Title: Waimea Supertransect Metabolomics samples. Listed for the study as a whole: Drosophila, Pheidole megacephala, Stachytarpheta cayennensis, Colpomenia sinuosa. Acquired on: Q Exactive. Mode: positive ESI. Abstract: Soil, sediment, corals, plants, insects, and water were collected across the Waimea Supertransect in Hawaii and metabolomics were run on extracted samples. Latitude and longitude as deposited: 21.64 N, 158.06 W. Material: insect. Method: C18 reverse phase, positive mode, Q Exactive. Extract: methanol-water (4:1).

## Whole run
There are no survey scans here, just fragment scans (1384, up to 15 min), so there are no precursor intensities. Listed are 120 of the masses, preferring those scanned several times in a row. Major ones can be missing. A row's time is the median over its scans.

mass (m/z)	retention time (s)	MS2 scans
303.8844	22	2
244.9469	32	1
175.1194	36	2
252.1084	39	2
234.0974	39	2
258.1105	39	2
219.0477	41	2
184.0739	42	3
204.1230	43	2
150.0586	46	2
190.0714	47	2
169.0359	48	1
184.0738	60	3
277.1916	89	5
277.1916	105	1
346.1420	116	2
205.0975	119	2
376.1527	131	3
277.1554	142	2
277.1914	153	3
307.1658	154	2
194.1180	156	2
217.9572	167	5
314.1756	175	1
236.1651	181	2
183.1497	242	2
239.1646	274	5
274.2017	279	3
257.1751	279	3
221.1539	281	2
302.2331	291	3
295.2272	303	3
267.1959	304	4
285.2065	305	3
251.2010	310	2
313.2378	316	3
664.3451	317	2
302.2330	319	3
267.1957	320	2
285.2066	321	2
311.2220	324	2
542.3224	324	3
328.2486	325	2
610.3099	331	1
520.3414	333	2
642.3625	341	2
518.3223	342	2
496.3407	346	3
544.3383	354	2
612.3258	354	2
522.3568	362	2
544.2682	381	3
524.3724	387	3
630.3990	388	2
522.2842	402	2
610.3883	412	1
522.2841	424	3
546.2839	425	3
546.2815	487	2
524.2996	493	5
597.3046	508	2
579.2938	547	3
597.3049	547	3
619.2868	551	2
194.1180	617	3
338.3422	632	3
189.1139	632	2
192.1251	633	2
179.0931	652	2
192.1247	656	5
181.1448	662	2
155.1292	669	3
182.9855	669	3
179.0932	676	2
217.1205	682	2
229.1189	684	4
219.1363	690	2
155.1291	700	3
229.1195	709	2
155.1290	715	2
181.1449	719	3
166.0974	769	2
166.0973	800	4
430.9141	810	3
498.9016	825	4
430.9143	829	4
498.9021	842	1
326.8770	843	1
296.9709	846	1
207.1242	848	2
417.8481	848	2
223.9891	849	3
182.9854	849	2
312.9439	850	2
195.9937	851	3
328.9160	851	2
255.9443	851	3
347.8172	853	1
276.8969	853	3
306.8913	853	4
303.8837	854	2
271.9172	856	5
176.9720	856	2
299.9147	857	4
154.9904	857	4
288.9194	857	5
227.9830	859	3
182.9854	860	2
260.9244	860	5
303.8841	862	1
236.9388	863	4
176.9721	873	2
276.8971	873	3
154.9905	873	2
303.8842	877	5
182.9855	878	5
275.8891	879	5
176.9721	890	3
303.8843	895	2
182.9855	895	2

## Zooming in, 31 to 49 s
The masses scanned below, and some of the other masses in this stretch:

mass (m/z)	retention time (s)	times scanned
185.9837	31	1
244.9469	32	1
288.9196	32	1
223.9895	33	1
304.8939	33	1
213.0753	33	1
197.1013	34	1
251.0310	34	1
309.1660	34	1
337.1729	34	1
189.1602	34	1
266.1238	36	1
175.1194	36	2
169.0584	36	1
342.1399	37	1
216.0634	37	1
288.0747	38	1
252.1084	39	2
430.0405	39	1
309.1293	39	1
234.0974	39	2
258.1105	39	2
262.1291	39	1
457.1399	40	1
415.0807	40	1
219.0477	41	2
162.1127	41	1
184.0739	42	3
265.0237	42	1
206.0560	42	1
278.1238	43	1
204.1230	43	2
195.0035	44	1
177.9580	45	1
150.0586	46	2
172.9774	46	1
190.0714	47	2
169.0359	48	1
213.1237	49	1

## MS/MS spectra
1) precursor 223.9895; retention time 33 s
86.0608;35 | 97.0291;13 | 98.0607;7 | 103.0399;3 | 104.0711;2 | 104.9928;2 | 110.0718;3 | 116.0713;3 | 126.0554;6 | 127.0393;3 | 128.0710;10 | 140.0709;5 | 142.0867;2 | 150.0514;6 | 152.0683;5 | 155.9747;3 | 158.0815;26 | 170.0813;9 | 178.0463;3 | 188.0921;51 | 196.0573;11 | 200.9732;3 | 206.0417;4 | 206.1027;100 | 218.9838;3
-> Likely inorganic or metal-containing ion. This scan alone may not settle the call.

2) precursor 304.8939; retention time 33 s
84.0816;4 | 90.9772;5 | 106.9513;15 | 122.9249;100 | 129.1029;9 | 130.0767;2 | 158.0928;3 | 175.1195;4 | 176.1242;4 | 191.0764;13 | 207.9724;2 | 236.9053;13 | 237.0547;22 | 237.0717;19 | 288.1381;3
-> Likely inorganic or metal-containing ion.

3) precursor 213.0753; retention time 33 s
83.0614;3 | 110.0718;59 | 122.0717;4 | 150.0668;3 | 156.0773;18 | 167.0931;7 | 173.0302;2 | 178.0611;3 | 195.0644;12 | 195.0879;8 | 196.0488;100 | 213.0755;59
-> Ion C6H14KN4O2+, likely [M+K]+ of C6H14N4O2; structure open. Another ion of the same compound would help confirm this.
Peak assignments: 110.0718 C5H8N3+; 156.0773 C6H10N3O2+; 195.0644 C6H12KN4O+ loss of H2O; 196.0488 C6H11KN3O2+ loss of NH3; 213.0755 C6H14KN4O2+ precursor

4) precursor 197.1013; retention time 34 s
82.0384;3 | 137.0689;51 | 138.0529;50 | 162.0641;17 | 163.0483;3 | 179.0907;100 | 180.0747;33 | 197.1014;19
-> Comes out with scan 3, and the two masses fit one molecule, C6H14N4O2, as [M+K]+ there and [M+Na]+ here. [M+Na]+, C6H14N4O2, N=C(N)NCCCC(N)C(=O)O, Arginine [level 2] A positional isomer or stereoisomer could give the same spectrum. Belongs to Carboxylic acids and derivatives.
Peak assignments: 137.0689 C5H10N2NaO+ loss of CH4N2O; 138.0529 C5H9NNaO2+ loss of CH5N3; 179.0907 C6H12N4NaO+ loss of H2O; 180.0747 C6H11N3NaO2+ loss of NH3; 197.1014 C6H14N4NaO2+ precursor

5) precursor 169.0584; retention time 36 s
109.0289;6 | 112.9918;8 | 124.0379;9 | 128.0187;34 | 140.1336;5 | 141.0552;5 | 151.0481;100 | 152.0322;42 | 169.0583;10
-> C5H10N2O3, seen as [M+Na]+; assigned to Glutamine, NC(=O)CCC(N)C(=O)O. Class: Carboxylic acids and derivatives.
Candidates for C5H10N2O3 [M+Na]+, with the chance of each: Glutamine, NC(=O)CCC(N)C(=O)O, p=91%; other, p=9%
Peak assignments: 124.0379 C4H7NNaO2+ loss of CH3NO; 151.0481 C5H8N2NaO2+ loss of H2O; 152.0322 C5H7NNaO3+ loss of NH3; 169.0583 C5H10N2NaO3+ precursor

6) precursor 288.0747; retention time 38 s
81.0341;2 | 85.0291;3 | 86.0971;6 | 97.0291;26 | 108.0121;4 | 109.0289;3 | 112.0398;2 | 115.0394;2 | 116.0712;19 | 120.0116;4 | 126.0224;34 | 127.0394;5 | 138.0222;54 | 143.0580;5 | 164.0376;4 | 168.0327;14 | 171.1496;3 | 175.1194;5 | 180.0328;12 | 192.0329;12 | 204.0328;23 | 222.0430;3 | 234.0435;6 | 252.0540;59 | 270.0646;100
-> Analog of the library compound (O=S(=O)(O)CCNCC(O)C(O)C(O)CO); mass difference +27.9949, +CO. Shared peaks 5, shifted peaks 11. Ion C8H18NO8S+, neutral C8H17NO8S. The scaffold is a hypothesis.
Peak assignments: 81.0341 C5H5O+; 97.0291 C5H5O2+; 108.0121 C2H6NO2S+ loss of C6H12O6; 109.0289 C6H5O2+; 120.0116 C3H6NO2S+ loss of C5H12O6; 126.0224 C2H8NO3S+ loss of C6H10O5; 127.0394 C6H7O3+; 138.0222 C3H8NO3S+ loss of C5H10O5; 164.0376 C5H10NO3S+ loss of C3H8O5; 168.0327 C4H10NO4S+ loss of C4H8O4; 180.0328 C5H10NO4S+ loss of C3H8O4; 192.0329 C6H10NO4S+; 204.0328 C7H10NO4S+; 234.0435 C8H12NO5S+ loss of 3 H2O; 252.0540 C8H14NO6S+ loss of 2 H2O; 270.0646 C8H16NO7S+ loss of H2O

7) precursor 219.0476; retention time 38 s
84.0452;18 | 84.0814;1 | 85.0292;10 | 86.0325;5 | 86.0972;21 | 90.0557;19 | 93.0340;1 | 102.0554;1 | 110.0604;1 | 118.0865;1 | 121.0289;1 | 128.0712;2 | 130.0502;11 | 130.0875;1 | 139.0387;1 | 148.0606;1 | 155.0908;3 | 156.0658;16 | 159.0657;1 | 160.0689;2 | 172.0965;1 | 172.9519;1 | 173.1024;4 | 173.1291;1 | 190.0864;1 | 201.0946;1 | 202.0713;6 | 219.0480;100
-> Likely inorganic or metal-containing ion. This scan alone may not settle the call.

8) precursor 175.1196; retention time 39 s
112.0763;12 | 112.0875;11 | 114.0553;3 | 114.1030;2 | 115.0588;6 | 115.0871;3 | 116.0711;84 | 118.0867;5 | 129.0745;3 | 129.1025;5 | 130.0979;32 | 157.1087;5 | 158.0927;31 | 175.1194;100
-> Elutes with scan 4, and together they fit one molecule, C6H14N4O2, as [M+Na]+ there and [M+H]+ here. [M+H]+ of C6H14N4O2, probably Arginine, NC(N)=NCCCC(N)C(=O)O. Class: Carboxylic acids and derivatives.
Candidates for C6H14N4O2 [M+H]+, with the chance of each: Arginine, NC(N)=NCCCC(N)C(=O)O, p=82%; other, p=18%
Peak assignments: 112.0875 C5H10N3+ loss of CH5NO2; 116.0711 C5H10NO2+ (*CCCC(N)C(=O)O); 118.0867 C5H12NO2+ (*CCCC(N)C(=O)O); 130.0979 C5H12N3O+ loss of CH3NO; 157.1087 C6H13N4O+ loss of H2O; 158.0927 C6H12N3O2+ loss of NH3; 175.1194 C6H15N4O2+ precursor

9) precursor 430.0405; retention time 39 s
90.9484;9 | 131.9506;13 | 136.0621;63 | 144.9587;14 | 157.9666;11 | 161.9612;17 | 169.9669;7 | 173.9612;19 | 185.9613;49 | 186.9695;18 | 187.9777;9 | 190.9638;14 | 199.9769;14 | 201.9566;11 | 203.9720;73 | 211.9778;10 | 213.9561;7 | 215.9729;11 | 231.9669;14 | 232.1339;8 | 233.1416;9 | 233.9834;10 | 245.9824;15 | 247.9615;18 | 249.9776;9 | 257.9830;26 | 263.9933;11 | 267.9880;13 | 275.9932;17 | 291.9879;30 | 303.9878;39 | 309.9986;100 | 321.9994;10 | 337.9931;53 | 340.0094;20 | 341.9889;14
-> Likely inorganic or metal-containing ion.

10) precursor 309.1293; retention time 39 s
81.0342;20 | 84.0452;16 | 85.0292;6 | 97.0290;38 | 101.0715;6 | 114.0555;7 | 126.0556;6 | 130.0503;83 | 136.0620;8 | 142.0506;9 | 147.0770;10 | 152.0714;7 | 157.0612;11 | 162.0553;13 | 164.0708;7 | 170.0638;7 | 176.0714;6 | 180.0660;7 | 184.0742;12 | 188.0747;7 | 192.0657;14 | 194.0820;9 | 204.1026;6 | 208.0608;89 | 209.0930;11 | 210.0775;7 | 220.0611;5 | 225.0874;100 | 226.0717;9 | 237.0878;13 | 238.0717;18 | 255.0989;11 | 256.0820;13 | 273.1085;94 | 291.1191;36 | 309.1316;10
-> Ion C11H21N2O8+, likely [M+H]+ of C11H20N2O8; structure open. Class: Carboxylic acids and derivatives.
Candidates for C11H20N2O8 [M+H]+, with the chance of each: NC(=O)CCC(NCC(=O)C(O)C(O)C(O)CO)C(=O)O, p=45%; NC(=O)CCC(NC(C=O)C(O)C(O)C(O)CO)C(=O)O (in silico), p=3%; other, p=52%
Peak assignments: 81.0342 C5H5O+; 84.0452 C4H6NO+; 85.0292 C4H5O2+; 97.0290 C5H5O2+; 101.0715 C4H9N2O+; 114.0555 C5H8NO2+ loss of C6H13NO6; 126.0556 C6H8NO2+ loss of C5H13NO6; 130.0503 C5H8NO3+ loss of C6H13NO5; 136.0620 C4H10NO4+ loss of C7H11NO4; 142.0506 C6H8NO3+ loss of C5H13NO5; 147.0770 C5H11N2O3+ loss of C6H10O5; 152.0714 C8H10NO2+; 157.0612 C6H9N2O3+ loss of C5H12O5; 162.0553 C9H8NO2+; 164.0708 C9H10NO2+; 176.0714 C10H10NO2+; 180.0660 C9H10NO3+; 192.0657 C10H10NO3+; 194.0820 C10H12NO3+; 208.0608 C10H10NO4+; 209.0930 C10H13N2O3+; 210.0775 C10H12NO4+; 220.0611 C11H10NO4+; 225.0874 C10H13N2O4+; 226.0717 C10H12NO5+; 237.0878 C11H13N2O4+; 238.0717 C11H12NO5+; 255.0989 C11H15N2O5+ loss of 3 H2O; 256.0820 C11H14NO6+ loss of 2 H2O + NH3; 273.1085 C11H17N2O6+ loss of 2 H2O; 291.1191 C11H19N2O7+ loss of H2O; 309.1316 C11H21N2O8+ precursor

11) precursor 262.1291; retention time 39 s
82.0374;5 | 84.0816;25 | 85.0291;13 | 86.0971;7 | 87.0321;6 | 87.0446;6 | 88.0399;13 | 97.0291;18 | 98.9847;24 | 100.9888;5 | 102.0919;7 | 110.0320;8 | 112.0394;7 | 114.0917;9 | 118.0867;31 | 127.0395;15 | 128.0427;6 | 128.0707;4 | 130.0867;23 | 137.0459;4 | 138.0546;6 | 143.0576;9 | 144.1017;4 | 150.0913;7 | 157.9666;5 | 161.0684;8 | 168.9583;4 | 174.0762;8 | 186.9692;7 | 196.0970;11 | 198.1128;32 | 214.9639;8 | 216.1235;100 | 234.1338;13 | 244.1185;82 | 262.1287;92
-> Ion formula C11H20NO6+; adduct and structure open. Class: Carboxylic acids and derivatives.
Candidates for C11H21NO7 [M+H-H2O]+, with the chance of each: N-(1-Deoxy-1-fructosyl)valine, CC(C)C(NCC1(O)OC(CO)C(O)C1O)C(=O)O, p=15%; CC(C)C(NCC(=O)C(O)C(O)C(O)CO)C(=O)O, p=10%; N-(1-deoxy-fructopyranos-1-yl)-valine betaine, CC(C)C(NCC1(O)OCC(O)C(O)C1O)C(=O)O, p=4%; other, p=71%
Peak assignments: 84.0816 C5H10N+ loss of C6H10O6; 85.0291 C4H5O2+ loss of C7H15NO4; 86.0971 C5H12N+ loss of C6H8O6; 87.0446 C4H7O2+ loss of C7H13NO4; 88.0399 C3H6NO2+ loss of C8H14O4; 97.0291 C5H5O2+ loss of C6H15NO4; 102.0919 C5H12NO+ loss of C6H8O5; 112.0394 C5H6NO2+ loss of C6H14O4; 114.0917 C6H12NO+ loss of C5H8O5; 118.0867 C5H12NO2+ loss of C6H8O4; 127.0395 C6H7O3+ loss of C5H13NO3; 130.0867 C6H12NO2+ loss of C5H8O4; 138.0546 C7H8NO2+; 144.1017 C7H14NO2+ loss of C4H6O4; 150.0913 C9H12NO+; 174.0762 C7H12NO4+ loss of C4H8O2; 196.0970 C10H14NO3+; 198.1128 C10H16NO3+ loss of CH2O2 + H2O; 216.1235 C10H18NO4+ loss of CH2O2; 234.1338 C10H20NO5+ loss of CO; 244.1185 C11H18NO5+ loss of H2O; 262.1287 C11H20NO6+ precursor

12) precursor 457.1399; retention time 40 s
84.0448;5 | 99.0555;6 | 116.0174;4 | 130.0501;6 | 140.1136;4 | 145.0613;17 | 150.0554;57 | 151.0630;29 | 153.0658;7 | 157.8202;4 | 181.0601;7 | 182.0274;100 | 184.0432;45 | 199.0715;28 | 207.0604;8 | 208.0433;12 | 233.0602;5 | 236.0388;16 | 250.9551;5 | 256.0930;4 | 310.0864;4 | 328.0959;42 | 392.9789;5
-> Ion C18H25N4O8S+, likely [M+H]+ of C18H24N4O8S; structure open.
Candidates for C18H24N4O8S [M+H]+, with the chance of each: NC(CCC(=O)NC(CSc1c(O)c(O)cc2c1CCN2)C(=O)NCC(=O)O)C(=O)O, p=6%; acetaminophen glutathione conjugate, CC(=O)Nc1ccc(O)c(SCC(NC(=O)CCC(N)C(=O)O)C(=O)NCC(=O)O)c1, p=4%; NC(CCC(=O)NC(CSc1c(O)c(O)cc2c1NCC2)C(=O)NCC(=O)O)C(=O)O, p=3%; other, p=87%
Peak assignments: 84.0448 C4H6NO+; 99.0555 C4H7N2O+; 130.0501 C5H8NO3+; 145.0613 C5H9N2O3+; 150.0554 C8H8NO2+; 151.0630 C6H7N4O+; 182.0274 C8H8NO2S+; 184.0432 C8H10NO2S+; 199.0715 C8H11N2O4+; 207.0604 C10H11N2OS+; 208.0433 C10H10NO2S+; 236.0388 C11H10NO3S+; 310.0864 C13H16N3O4S+ loss of C5H9NO4

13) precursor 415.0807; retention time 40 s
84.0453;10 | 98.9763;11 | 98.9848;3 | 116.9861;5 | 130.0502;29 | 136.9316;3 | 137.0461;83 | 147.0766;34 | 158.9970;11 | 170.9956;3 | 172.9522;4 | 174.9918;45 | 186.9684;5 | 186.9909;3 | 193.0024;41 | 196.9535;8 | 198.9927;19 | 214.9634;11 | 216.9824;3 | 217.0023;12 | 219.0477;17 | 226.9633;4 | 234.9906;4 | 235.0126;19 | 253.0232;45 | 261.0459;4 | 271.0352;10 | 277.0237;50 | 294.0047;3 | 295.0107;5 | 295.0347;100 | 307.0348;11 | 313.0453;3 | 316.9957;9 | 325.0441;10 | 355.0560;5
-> By mass alone: 147.0766 C5H11N2O3+, 137.0461 C5H5N4O+, 130.0502 C5H8NO3+, 84.0453 C4H6NO+.

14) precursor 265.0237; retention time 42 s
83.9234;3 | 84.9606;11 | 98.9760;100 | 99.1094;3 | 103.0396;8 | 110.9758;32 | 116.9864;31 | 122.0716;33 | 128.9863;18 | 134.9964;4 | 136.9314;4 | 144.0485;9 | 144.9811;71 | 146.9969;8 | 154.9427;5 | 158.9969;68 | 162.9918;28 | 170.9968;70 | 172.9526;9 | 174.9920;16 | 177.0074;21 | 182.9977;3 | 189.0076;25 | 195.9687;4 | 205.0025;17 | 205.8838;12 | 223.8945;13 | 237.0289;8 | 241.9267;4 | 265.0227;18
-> Likely calcium adduct ion: CaC7H13O8+.

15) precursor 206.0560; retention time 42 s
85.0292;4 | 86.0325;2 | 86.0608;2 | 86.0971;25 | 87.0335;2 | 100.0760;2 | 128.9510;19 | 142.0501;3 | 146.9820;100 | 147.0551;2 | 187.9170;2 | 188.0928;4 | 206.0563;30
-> [M+Na]+ of C5H14NO4P, probably Phosphocholine, C[N+](C)(C)CCOP(=O)([O-])O. Class: Organic phosphoric acids and derivatives.
Candidates for C5H14NO4P [M+Na]+, with the chance of each: Phosphocholine, C[N+](C)(C)CCOP(=O)([O-])O, p=71%; other, p=29%
Peak assignments: 86.0971 C5H12N+ loss of H2NaO4P; 146.9820 C2H5NaO4P+ loss of C3H9N; 206.0563 C5H14NNaO4P+ precursor

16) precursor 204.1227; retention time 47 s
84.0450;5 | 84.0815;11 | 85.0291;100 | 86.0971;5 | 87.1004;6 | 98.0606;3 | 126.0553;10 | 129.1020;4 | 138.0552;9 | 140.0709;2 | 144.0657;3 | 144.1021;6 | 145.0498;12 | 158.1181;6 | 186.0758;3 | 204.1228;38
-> Tentatively Acetylcarnitine, CC(=O)OC(CC(=O)O)C[N+](C)(C)C or a related isomer (C9H18NO4, [M]+).
Peak assignments: 84.0450 C4H6NO+ loss of C5H12O3; 84.0815 C5H10N+ loss of C4H8O4; 85.0291 C4H5O2+ loss of C5H13NO2; 86.0971 C5H12N+ loss of C4H6O4; 126.0553 C6H8NO2+; 138.0552 C7H8NO2+; 144.1021 C7H14NO2+ loss of C2H4O2; 145.0498 C6H9O4+ loss of C3H9N; 158.1181 C8H16NO2+ loss of CH2O2; 204.1228 C9H18NO4+ precursor

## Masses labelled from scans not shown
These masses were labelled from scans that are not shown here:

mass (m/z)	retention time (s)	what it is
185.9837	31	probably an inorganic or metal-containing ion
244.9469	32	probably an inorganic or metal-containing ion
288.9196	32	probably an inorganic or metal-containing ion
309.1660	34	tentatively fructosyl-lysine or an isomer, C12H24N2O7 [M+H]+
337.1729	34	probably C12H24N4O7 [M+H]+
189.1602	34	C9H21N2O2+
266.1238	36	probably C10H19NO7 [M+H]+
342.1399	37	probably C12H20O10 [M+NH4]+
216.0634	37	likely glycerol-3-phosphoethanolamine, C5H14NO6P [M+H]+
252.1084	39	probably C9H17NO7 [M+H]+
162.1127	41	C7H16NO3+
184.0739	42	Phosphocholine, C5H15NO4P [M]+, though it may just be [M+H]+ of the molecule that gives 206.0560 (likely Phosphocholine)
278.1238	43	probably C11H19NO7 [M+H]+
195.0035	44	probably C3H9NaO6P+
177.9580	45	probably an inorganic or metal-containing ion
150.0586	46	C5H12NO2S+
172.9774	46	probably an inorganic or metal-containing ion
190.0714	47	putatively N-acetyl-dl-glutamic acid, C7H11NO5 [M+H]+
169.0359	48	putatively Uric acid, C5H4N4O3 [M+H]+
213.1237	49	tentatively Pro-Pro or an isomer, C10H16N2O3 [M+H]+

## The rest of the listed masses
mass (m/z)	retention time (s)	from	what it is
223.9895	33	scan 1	probably an inorganic or metal-containing ion
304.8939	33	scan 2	probably an inorganic or metal-containing ion
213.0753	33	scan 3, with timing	probably [M+K]+ of the molecule that gives 175.1194 (likely Arginine)
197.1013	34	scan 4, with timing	probably [M+Na]+ of the molecule that gives 175.1194 (likely Arginine)
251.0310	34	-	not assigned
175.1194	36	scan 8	likely Arginine, C6H14N4O2 [M+H]+
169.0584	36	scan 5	Glutamine, C5H10N2O3 [M+Na]+
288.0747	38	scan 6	C8H18NO8S+
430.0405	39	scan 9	probably an inorganic or metal-containing ion
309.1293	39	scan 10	probably C11H20N2O8 [M+H]+
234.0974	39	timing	probably [M+H-H2O]+ of the molecule that gives 252.1084 (C9H17NO7)
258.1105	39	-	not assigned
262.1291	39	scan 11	C11H20NO6+
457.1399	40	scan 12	probably C18H24N4O8S [M+H]+
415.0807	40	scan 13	not assigned
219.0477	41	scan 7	probably an inorganic or metal-containing ion
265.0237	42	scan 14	probably a calcium adduct ion
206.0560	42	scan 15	likely Phosphocholine, C5H14NO4P [M+Na]+
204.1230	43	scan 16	tentatively Acetylcarnitine or an isomer, C9H18NO4 [M]+

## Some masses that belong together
- At 36 s, 3 masses probably come from one molecule, likely Arginine (C6H14N4O2): 175.1194 [M+H]+, 197.1013 [M+Na]+ and 213.0753 [M+K]+.
- At 39 s, 2 masses probably come from one molecule, C9H17NO7: 252.1084 [M+H]+ and 234.0974 [M+H-H2O]+.